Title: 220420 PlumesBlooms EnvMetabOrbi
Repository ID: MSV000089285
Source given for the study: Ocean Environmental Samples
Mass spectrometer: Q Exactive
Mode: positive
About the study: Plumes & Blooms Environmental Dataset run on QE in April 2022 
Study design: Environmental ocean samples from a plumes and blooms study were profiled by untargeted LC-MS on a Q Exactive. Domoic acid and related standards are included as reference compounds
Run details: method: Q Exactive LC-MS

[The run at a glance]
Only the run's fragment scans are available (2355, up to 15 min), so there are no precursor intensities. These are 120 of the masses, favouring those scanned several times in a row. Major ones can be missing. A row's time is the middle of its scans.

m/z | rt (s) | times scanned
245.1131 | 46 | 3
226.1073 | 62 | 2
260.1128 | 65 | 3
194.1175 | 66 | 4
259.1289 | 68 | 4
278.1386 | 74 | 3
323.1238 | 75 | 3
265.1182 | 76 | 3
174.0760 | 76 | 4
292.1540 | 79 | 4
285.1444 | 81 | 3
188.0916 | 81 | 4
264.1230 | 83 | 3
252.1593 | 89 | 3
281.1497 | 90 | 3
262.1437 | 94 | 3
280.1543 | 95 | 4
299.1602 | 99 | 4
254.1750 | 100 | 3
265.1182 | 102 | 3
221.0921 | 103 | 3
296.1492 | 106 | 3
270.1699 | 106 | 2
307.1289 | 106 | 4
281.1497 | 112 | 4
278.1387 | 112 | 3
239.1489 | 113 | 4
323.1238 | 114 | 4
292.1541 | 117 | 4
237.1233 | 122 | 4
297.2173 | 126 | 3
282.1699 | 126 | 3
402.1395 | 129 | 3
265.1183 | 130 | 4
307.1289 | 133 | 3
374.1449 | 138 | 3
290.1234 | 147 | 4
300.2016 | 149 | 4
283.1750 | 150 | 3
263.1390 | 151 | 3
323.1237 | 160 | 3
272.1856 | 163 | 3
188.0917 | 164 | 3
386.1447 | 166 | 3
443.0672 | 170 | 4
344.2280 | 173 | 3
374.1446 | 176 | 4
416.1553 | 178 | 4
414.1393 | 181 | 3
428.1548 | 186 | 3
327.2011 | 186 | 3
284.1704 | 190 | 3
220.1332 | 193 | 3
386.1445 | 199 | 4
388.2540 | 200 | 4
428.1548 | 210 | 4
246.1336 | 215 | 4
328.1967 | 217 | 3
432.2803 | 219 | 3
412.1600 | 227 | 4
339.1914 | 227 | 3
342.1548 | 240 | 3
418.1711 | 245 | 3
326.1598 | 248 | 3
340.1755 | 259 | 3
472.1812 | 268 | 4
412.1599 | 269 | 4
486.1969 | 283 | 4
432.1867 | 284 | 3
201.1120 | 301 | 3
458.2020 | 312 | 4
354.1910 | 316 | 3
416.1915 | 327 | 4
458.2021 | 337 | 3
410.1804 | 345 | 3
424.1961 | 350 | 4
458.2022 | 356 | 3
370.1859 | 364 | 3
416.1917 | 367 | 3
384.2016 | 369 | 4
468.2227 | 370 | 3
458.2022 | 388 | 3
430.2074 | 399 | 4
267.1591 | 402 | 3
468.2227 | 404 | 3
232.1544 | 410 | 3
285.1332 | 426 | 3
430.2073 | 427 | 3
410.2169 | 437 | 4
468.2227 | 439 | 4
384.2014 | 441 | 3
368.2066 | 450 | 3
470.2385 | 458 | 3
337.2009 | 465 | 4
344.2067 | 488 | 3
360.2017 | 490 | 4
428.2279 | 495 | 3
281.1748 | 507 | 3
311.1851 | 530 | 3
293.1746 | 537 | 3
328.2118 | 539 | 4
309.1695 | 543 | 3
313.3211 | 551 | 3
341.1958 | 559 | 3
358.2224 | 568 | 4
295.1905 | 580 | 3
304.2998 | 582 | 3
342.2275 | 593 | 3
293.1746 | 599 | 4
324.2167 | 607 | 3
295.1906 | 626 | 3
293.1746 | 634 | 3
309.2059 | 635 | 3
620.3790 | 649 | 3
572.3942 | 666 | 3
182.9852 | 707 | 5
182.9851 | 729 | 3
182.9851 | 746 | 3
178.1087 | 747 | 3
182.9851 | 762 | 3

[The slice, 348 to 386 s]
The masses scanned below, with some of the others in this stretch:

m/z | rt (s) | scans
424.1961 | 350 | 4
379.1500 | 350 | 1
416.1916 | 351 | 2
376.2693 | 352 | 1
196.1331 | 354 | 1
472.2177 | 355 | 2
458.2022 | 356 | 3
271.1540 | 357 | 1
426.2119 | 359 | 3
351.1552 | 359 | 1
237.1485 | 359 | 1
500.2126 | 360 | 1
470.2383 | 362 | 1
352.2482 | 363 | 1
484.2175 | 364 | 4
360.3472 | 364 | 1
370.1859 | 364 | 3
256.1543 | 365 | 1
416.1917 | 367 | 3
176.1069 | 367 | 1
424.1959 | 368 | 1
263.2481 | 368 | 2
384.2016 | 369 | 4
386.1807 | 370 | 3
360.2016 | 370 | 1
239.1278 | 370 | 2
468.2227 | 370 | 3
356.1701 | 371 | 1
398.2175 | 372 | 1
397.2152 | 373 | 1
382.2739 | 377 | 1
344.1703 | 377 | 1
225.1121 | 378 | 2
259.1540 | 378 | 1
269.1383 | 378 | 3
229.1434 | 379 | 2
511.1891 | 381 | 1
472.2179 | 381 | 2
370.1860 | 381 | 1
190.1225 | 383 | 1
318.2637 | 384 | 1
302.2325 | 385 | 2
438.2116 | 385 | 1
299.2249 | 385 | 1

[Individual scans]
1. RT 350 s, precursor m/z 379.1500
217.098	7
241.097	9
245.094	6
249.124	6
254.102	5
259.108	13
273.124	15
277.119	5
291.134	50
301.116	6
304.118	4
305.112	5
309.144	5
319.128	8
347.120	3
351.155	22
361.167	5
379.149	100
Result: Tentative composition C18H23N2O7+.
Peaks: 217.098 C12H13N2O2+; 241.097 C14H13N2O2+; 249.124 C13H17N2O3+; 254.102 C12H16NO5+; 259.108 C14H15N2O3+; 273.124 C15H17N2O3+; 277.119 C14H17N2O4+; 291.134 C15H19N2O4+ (C3H4O3 lost); 301.116 C13H19NO7+•; 304.118 C16H18NO5+ (C2H5NO2 lost); 305.112 C15H17N2O5+ (C3H6O2 lost); 309.144 C15H21N2O5+ (C3H2O2 lost); 351.155 C17H23N2O6+ (CO lost); 379.149 C18H23N2O7+ precursor

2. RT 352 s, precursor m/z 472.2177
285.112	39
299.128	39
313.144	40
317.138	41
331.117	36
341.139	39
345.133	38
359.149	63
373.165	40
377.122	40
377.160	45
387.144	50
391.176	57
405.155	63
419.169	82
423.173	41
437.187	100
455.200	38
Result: Ion C22H34NO10+, likely [M+NH4]+ of C22H30O10; structure open.
Peaks: 313.144 C19H21O4+; 341.139 C20H21O5+; 345.133 C19H21O6+; 359.149 C20H23O6+; 373.165 C21H25O6+; 377.160 C20H25O7+; 387.144 C21H23O7+; 391.176 C21H27O7+; 405.155 C21H25O8+; 419.169 C22H27O8+ (2 H2O + NH3 lost)

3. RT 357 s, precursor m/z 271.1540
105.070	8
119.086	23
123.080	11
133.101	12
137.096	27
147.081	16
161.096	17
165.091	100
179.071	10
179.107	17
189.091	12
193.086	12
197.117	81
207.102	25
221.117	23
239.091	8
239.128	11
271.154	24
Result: Ion C14H23O5+, likely [M+H]+ of C14H22O5; structure open.
Peaks: 105.070 C8H9+; 119.086 C9H11+; 123.080 C8H11O+; 133.101 C10H13+; 137.096 C9H13O+; 147.081 C10H11O+; 161.096 C11H13O+; 165.091 C10H13O2+; 179.107 C11H15O2+ (C3H8O3 lost); 189.091 C12H13O2+; 193.086 C11H13O3+; 197.117 C11H17O3+ (C3H6O2 lost); 207.102 C12H15O3+; 221.117 C13H17O3+; 239.128 C13H19O4+ (CH4O lost); 271.154 C14H23O5+ precursor

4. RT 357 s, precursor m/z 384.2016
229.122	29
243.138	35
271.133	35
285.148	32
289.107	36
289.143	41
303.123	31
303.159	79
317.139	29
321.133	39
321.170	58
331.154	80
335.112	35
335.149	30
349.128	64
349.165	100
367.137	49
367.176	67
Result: Ion C19H30NO7+, likely [M+NH4]+ of C19H26O7; structure open.
Peaks: 243.138 C16H19O2+; 271.133 C17H19O3+; 285.148 C18H21O3+; 289.107 C16H17O5+; 289.143 C17H21O4+; 303.123 C17H19O5+; 303.159 C18H23O4+; 317.139 C18H21O5+; 321.133 C17H21O6+; 321.170 C18H25O5+ (CH5NO2 lost); 331.154 C19H23O5+ (2 H2O + NH3 lost); 335.149 C18H23O6+; 349.165 C19H25O6+ (H2O + NH3 lost); 367.176 C19H27O7+ (NH3 lost)

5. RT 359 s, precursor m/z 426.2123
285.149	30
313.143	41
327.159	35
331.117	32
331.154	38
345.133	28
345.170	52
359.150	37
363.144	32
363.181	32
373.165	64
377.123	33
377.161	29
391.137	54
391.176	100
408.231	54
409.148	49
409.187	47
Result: Ion C21H32NO8+, likely [M+NH4]+ of C21H28O8; structure open.
Peaks: 285.149 C18H21O3+; 313.143 C19H21O4+; 327.159 C20H23O4+; 331.117 C18H19O6+; 331.154 C19H23O5+; 345.133 C19H21O6+; 345.170 C20H25O5+; 359.150 C20H23O6+; 363.144 C19H23O7+; 363.181 C20H27O6+ (CH5NO2 lost); 373.165 C21H25O6+ (2 H2O + NH3 lost); 391.176 C21H27O7+ (H2O + NH3 lost); 409.187 C21H29O8+ (NH3 lost)

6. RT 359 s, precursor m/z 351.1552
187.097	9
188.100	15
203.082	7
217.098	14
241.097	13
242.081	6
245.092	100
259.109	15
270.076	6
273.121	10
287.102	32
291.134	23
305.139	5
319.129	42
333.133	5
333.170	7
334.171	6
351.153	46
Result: Ion formula C17H23N2O6+; adduct and structure open.
Peaks: 187.097 C9H15O4+; 203.082 C11H11N2O2+; 217.098 C12H13N2O2+; 241.097 C14H13N2O2+; 242.081 C14H12NO3+; 245.092 C13H13N2O3+; 270.076 C15H12NO4+; 273.121 C12H19NO6+•; 287.102 C15H15N2O4+; 291.134 C15H19N2O4+ (C2H4O2 lost); 319.129 C16H19N2O5+ (CH4O lost); 351.153 C17H23N2O6+ precursor

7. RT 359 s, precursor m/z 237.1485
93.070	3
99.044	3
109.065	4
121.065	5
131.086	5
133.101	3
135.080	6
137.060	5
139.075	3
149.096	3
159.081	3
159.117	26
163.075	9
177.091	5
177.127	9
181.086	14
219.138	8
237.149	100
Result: Ion C14H21O3+, likely [M+H]+ of C14H20O3; structure open.
Peaks: 93.070 C7H9+; 99.044 C5H7O2+; 109.065 C7H9O+; 121.065 C8H9O+; 131.086 C10H11+; 133.101 C10H13+; 135.080 C9H11O+; 137.060 C8H9O2+; 139.075 C8H11O2+ (C6H10O lost); 149.096 C10H13O+ (C4H8O2 lost); 159.081 C11H11O+; 159.117 C12H15+ (C2H6O3 lost); 163.075 C10H11O2+ (C4H10O lost); 177.091 C11H13O2+ (C3H8O lost); 177.127 C12H17O+ (C2H4O2 lost); 181.086 C10H13O3+ (C4H8 lost); 219.138 C14H19O2+ (H2O lost); 237.149 C14H21O3+ precursor

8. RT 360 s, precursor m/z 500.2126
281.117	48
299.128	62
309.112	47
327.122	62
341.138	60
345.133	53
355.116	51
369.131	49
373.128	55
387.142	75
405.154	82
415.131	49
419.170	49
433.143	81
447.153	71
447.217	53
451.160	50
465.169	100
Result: Ion formula C23H34NO11+; adduct and structure open.

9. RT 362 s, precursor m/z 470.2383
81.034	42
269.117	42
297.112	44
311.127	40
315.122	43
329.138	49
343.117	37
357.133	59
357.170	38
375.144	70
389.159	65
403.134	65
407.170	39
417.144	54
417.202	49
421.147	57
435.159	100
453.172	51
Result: Ion C23H36NO9+, likely [M+NH4]+ of C23H32O9; structure open.

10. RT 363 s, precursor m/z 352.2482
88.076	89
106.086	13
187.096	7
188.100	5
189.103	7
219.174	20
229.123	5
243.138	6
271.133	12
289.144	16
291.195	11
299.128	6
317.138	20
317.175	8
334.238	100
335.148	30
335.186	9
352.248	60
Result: Ion formula C20H34NO4+; adduct and structure open.
Peaks: 88.076 C4H10NO+; 106.086 C4H12NO2+; 187.096 C9H15O4+; 219.174 C15H23O+; 291.195 C18H27O3+ (C2H7NO lost); 334.238 C20H32NO3+ (H2O lost); 352.248 C20H34NO4+ precursor

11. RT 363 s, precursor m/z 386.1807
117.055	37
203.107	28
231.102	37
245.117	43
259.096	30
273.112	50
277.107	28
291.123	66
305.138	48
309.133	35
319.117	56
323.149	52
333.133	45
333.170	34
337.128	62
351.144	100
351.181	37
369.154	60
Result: Ion C18H28NO8+, likely [M+NH4]+ of C18H24O8; structure open.
Peaks: 117.055 C5H9O3+; 203.107 C13H15O2+; 245.117 C15H17O3+; 259.096 C15H15O4+; 273.112 C16H17O4+; 277.107 C15H17O5+; 291.123 C16H19O5+; 305.138 C17H21O5+; 309.133 C16H21O6+ (C2H7NO2 lost); 319.117 C17H19O6+; 323.149 C17H23O6+ (CH5NO2 lost); 333.133 C18H21O6+ (2 H2O + NH3 lost); 337.128 C17H21O7+; 351.144 C18H23O7+ (H2O + NH3 lost); 369.154 C18H25O8+ (NH3 lost)

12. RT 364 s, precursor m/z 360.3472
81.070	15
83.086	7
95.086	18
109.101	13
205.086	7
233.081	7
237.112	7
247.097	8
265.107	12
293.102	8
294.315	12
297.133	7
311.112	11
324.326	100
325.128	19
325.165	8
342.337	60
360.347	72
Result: Ion C21H46NO3+, likely [M+H]+ of C21H45NO3; structure open.
Peaks: 81.070 C6H9+; 83.086 C6H11+; 95.086 C7H11+; 109.101 C8H13+; 294.315 C20H40N+; 324.326 C21H42NO+ (2 H2O lost); 342.337 C21H44NO2+ (H2O lost); 360.347 C21H46NO3+ precursor

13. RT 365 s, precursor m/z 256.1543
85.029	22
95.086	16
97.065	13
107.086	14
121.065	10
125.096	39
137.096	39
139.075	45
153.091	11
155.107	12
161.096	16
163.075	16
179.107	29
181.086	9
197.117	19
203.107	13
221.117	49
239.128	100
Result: Ion formula C13H22NO4+; adduct and structure open.
Peaks: 85.029 C4H5O2+; 95.086 C7H11+; 97.065 C6H9O+; 107.086 C8H11+; 121.065 C8H9O+; 125.096 C8H13O+; 137.096 C9H13O+; 139.075 C8H11O2+; 153.091 C9H13O2+; 155.107 C9H15O2+; 161.096 C11H13O+; 163.075 C10H11O2+; 179.107 C11H15O2+ (C2H7NO2 lost); 181.086 C10H13O3+ (C3H9NO lost); 197.117 C11H17O3+ (C2H5NO lost); 203.107 C13H15O2+ (2 H2O + NH3 lost); 221.117 C13H17O3+ (H2O + NH3 lost); 239.128 C13H19O4+ (NH3 lost)

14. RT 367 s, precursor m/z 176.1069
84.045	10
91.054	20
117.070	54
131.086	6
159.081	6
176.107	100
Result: Ion C11H14NO+, likely [M+H]+ of C11H13NO; structure open.
Peaks: 84.045 C4H6NO+ (C7H8 lost); 91.054 C7H7+ (C4H7NO lost); 117.070 C9H9+ (C2H5NO lost); 131.086 C10H11+ (CH3NO lost); 159.081 C11H11O+ (NH3 lost); 176.107 C11H14NO+ precursor
Structure candidates, most likely first: 10% O=C1CCC(Cc2ccccc2)N1 as [M+H]+; 3% 4-amino-5-phenylpentanoic acid, NC(CCC(=O)O)Cc1ccccc1 as [M+H-H2O]+; 87% none of these

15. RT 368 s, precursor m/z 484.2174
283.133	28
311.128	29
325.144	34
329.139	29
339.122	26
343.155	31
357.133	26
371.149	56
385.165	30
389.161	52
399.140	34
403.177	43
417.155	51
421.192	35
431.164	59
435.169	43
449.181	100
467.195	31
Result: Ion C23H34NO10+, likely [M+NH4]+ of C23H30O10; structure open.
Peaks: 325.144 C20H21O4+; 339.122 C20H19O5+; 343.155 C20H23O5+; 357.133 C20H21O6+; 371.149 C21H23O6+; 385.165 C22H25O6+; 389.161 C21H25O7+; 417.155 C22H25O8+; 449.181 C23H29O9+ (H2O + NH3 lost)

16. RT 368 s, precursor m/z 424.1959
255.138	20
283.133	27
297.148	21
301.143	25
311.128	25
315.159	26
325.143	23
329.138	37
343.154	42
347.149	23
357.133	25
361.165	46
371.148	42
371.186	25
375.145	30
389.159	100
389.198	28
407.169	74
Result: Ion C21H30NO8+, likely [M+NH4]+ of C21H26O8; structure open.
Peaks: 255.138 C17H19O2+; 283.133 C18H19O3+; 297.148 C19H21O3+; 301.143 C18H21O4+; 311.128 C19H19O4+; 315.159 C19H23O4+; 325.143 C20H21O4+; 329.138 C19H21O5+; 343.154 C20H23O5+; 347.149 C19H23O6+ (C2H7NO2 lost); 357.133 C20H21O6+; 361.165 C20H25O6+ (CH5NO2 lost); 371.148 C21H23O6+ (2 H2O + NH3 lost); 375.145 C20H23O7+; 389.159 C21H25O7+ (H2O + NH3 lost)

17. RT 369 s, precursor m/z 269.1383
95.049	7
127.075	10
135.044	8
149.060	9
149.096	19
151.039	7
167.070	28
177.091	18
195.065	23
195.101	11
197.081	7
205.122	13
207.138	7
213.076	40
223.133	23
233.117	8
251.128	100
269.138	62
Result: Ion formula C14H21O5+; adduct and structure open.
Peaks: 95.049 C6H7O+; 127.075 C7H11O2+; 135.044 C8H7O2+; 149.060 C9H9O2+; 149.096 C10H13O+; 151.039 C8H7O3+; 167.070 C9H11O3+; 177.091 C11H13O2+ (C3H8O3 lost); 195.065 C10H11O4+ (C4H10O lost); 195.101 C11H15O3+ (C3H6O2 lost); 197.081 C10H13O4+ (C4H8O lost); 205.122 C13H17O2+ (CH2O2 + H2O lost); 207.138 C13H19O2+ (CH2O3 lost); 213.076 C10H13O5+ (C4H8 lost); 223.133 C13H19O3+ (CH2O2 lost); 233.117 C14H17O3+ (2 H2O lost); 251.128 C14H19O4+ (H2O lost); 269.138 C14H21O5+ precursor

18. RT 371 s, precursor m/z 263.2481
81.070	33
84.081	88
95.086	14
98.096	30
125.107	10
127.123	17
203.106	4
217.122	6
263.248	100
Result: Ion formula C17H31N2+; adduct and structure open.
Peaks: 81.070 C6H9+; 84.081 C5H10N+; 95.086 C7H11+; 98.096 C6H12N+; 125.107 C7H13N2+; 127.123 C7H15N2+; 263.248 C17H31N2+ precursor

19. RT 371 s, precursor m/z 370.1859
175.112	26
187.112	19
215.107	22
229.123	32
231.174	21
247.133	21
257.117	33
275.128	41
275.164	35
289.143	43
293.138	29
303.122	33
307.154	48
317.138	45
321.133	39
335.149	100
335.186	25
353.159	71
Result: Ion C18H28NO7+, likely [M+NH4]+ of C18H24O7; structure open.
Peaks: 175.112 C12H15O+; 187.112 C13H15O+; 229.123 C15H17O2+; 231.174 C16H23O+; 247.133 C15H19O3+; 257.117 C16H17O3+; 275.128 C16H19O4+; 275.164 C17H23O3+ (CH5NO4 lost); 289.143 C17H21O4+; 293.138 C16H21O5+ (C2H7NO2 lost); 303.122 C17H19O5+; 307.154 C17H23O5+ (CH5NO2 lost); 317.138 C18H21O5+ (2 H2O + NH3 lost); 321.133 C17H21O6+; 335.149 C18H23O6+ (H2O + NH3 lost); 353.159 C18H25O7+ (NH3 lost)

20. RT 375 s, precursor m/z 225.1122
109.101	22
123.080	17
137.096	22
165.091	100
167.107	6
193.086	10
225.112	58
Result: Ion C12H17O4+, likely [M+H]+ of C12H16O4; structure open.
Peaks: 109.101 C8H13+; 123.080 C8H11O+; 137.096 C9H13O+ (C3H4O3 lost); 165.091 C10H13O2+ (C2H4O2 lost); 167.107 C10H15O2+ (C2H2O2 lost); 193.086 C11H13O3+ (CH4O lost); 225.112 C12H17O4+ precursor
Structure candidates for C12H16O4 [M+H]+, most likely first: 13% COC(=O)C12CCC(C)(C(=O)C1=O)C2(C)C; 13% CC(=O)OC1CC2C(=O)C(=O)C1(C)C2(C)C; 12% methyl 5-methyl-2,6-dioxobicyclo[3.3.1]nonane-1-carboxylate, COC(=O)C12CCC(=O)C(C)(CCC1=O)C2; 9% C=C(C)C1(C(=O)OC)CCC(=O)C(C)C1=O; 53% none of these

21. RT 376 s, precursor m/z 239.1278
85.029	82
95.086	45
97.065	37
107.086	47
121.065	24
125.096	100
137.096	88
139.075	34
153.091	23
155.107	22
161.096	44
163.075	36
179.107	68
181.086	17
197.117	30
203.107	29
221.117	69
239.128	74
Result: Ion C13H19O4+, likely [M+H]+ of C13H18O4; structure open.
Peaks: 85.029 C4H5O2+; 95.086 C7H11+; 97.065 C6H9O+; 107.086 C8H11+; 121.065 C8H9O+; 125.096 C8H13O+; 137.096 C9H13O+; 139.075 C8H11O2+; 153.091 C9H13O2+ (C4H6O2 lost); 155.107 C9H15O2+ (C4H4O2 lost); 161.096 C11H13O+ (C2H6O3 lost); 163.075 C10H11O2+ (C3H8O2 lost); 179.107 C11H15O2+ (C2H4O2 lost); 181.086 C10H13O3+ (C3H6O lost); 197.117 C11H17O3+ (C2H2O lost); 203.107 C13H15O2+ (2 H2O lost); 221.117 C13H17O3+ (H2O lost); 239.128 C13H19O4+ precursor

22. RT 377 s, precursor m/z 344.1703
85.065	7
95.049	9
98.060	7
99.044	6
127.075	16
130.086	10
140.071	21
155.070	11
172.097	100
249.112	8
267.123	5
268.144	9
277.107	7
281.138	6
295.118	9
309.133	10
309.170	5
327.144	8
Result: Ion formula C16H26NO7+; adduct and structure open.
Peaks: 85.065 C5H9O+; 95.049 C6H7O+; 99.044 C5H7O2+; 127.075 C7H11O2+; 155.070 C8H11O3+; 172.097 C8H14NO3+; 249.112 C14H17O4+; 267.123 C14H19O5+ (C2H7NO2 lost); 277.107 C15H17O5+; 281.138 C15H21O5+ (CH5NO2 lost); 295.118 C15H19O6+; 309.133 C16H21O6+ (H2O + NH3 lost); 327.144 C16H23O7+ (NH3 lost)

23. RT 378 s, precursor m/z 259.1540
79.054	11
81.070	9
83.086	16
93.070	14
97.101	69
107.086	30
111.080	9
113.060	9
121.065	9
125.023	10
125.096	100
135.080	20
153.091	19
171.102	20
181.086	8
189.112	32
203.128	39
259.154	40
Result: Ion formula C13H23O5+; adduct and structure open.
Peaks: 79.054 C6H7+; 81.070 C6H9+; 83.086 C6H11+; 93.070 C7H9+; 97.101 C7H13+; 107.086 C8H11+; 111.080 C7H11O+; 113.060 C6H9O2+; 121.065 C8H9O+; 125.023 C6H5O3+; 125.096 C8H13O+; 135.080 C9H11O+; 153.091 C9H13O2+; 171.102 C9H15O3+ (C4H8O2 lost); 181.086 C10H13O3+; 189.112 C9H17O4+ (C4H6O lost); 203.128 C10H19O4+ (C3H4O lost); 259.154 C13H23O5+ precursor

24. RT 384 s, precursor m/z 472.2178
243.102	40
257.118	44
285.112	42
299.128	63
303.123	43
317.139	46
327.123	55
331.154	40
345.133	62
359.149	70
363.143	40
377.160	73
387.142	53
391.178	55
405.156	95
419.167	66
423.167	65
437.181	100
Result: Ion formula C22H34NO10+; adduct and structure open.
Peaks: 243.102 C15H15O3+; 257.118 C16H17O3+; 327.123 C19H19O5+; 331.154 C19H23O5+; 345.133 C19H21O6+; 359.149 C20H23O6+; 363.143 C19H23O7+; 377.160 C20H25O7+; 405.156 C21H25O8+; 437.181 C22H29O9+ (H2O + NH3 lost)

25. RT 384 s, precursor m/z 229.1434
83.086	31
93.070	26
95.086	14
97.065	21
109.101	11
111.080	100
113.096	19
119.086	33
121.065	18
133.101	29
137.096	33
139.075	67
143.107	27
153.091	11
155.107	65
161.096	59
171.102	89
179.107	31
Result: Ion C12H21O4+, likely [M+H]+ of C12H20O4; structure open.
Peaks: 83.086 C6H11+; 93.070 C7H9+; 95.086 C7H11+; 97.065 C6H9O+; 109.101 C8H13+; 111.080 C7H11O+; 113.096 C7H13O+; 119.086 C9H11+; 121.065 C8H9O+; 133.101 C10H13+; 137.096 C9H13O+ (C3H8O3 lost); 139.075 C8H11O2+ (C4H10O2 lost); 143.107 C8H15O2+ (C4H6O2 lost); 153.091 C9H13O2+ (C3H8O2 lost); 155.107 C9H15O2+ (C3H6O2 lost); 161.096 C11H13O+; 171.102 C9H15O3+ (C3H6O lost); 179.107 C11H15O2+

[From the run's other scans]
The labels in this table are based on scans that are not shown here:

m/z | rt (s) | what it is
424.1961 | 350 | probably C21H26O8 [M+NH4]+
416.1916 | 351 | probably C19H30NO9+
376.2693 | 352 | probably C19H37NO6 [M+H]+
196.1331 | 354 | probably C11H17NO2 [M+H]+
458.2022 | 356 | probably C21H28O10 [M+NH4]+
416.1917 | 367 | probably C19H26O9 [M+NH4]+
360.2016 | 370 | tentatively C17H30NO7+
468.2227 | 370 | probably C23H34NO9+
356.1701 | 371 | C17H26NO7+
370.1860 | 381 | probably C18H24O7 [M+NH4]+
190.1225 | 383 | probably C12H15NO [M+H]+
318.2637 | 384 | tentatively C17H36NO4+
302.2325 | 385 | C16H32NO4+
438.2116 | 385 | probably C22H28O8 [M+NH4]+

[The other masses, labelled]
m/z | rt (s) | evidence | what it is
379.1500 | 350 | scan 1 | tentatively C18H23N2O7+
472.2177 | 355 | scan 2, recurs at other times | probably C22H30O10 [M+NH4]+ (perhaps background, or a peak's tail)
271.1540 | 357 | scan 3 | probably C14H22O5 [M+H]+
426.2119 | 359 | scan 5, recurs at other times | probably C21H28O8 [M+NH4]+ (perhaps background, or a peak's tail)
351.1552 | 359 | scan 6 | C17H23N2O6+
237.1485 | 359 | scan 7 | probably C14H20O3 [M+H]+
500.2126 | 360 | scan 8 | probably C23H34NO11+
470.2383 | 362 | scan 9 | probably C23H32O9 [M+NH4]+
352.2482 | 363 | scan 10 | C20H34NO4+
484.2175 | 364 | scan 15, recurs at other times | probably C23H30O10 [M+NH4]+ (perhaps background, or a peak's tail)
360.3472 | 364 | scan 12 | probably C21H45NO3 [M+H]+
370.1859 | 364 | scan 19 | probably C18H24O7 [M+NH4]+
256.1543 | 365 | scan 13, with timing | probably [M+NH4]+ of the molecule that gives 239.1278 (C13H18O4)
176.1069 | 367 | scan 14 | probably C11H13NO [M+H]+
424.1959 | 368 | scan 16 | probably C21H26O8 [M+NH4]+
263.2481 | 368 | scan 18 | C17H31N2+
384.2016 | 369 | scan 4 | probably C19H26O7 [M+NH4]+
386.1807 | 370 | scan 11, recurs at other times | probably C18H24O8 [M+NH4]+ (perhaps background, or a peak's tail)
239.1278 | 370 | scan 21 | probably C13H18O4 [M+H]+
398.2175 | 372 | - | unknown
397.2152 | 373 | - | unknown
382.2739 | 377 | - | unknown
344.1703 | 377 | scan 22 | C16H26NO7+
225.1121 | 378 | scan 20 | probably C12H16O4 [M+H]+
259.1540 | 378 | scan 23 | C13H23O5+
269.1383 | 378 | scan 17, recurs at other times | C14H21O5+ (perhaps background, or a peak's tail)
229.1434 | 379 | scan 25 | probably C12H20O4 [M+H]+
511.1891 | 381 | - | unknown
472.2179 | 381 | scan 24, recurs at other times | C22H34NO10+ (perhaps background, or a peak's tail)
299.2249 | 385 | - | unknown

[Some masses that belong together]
- At 370 s, 2 masses probably come from one molecule, C13H18O4: 239.1278 [M+H]+ and 256.1543 [M+NH4]+.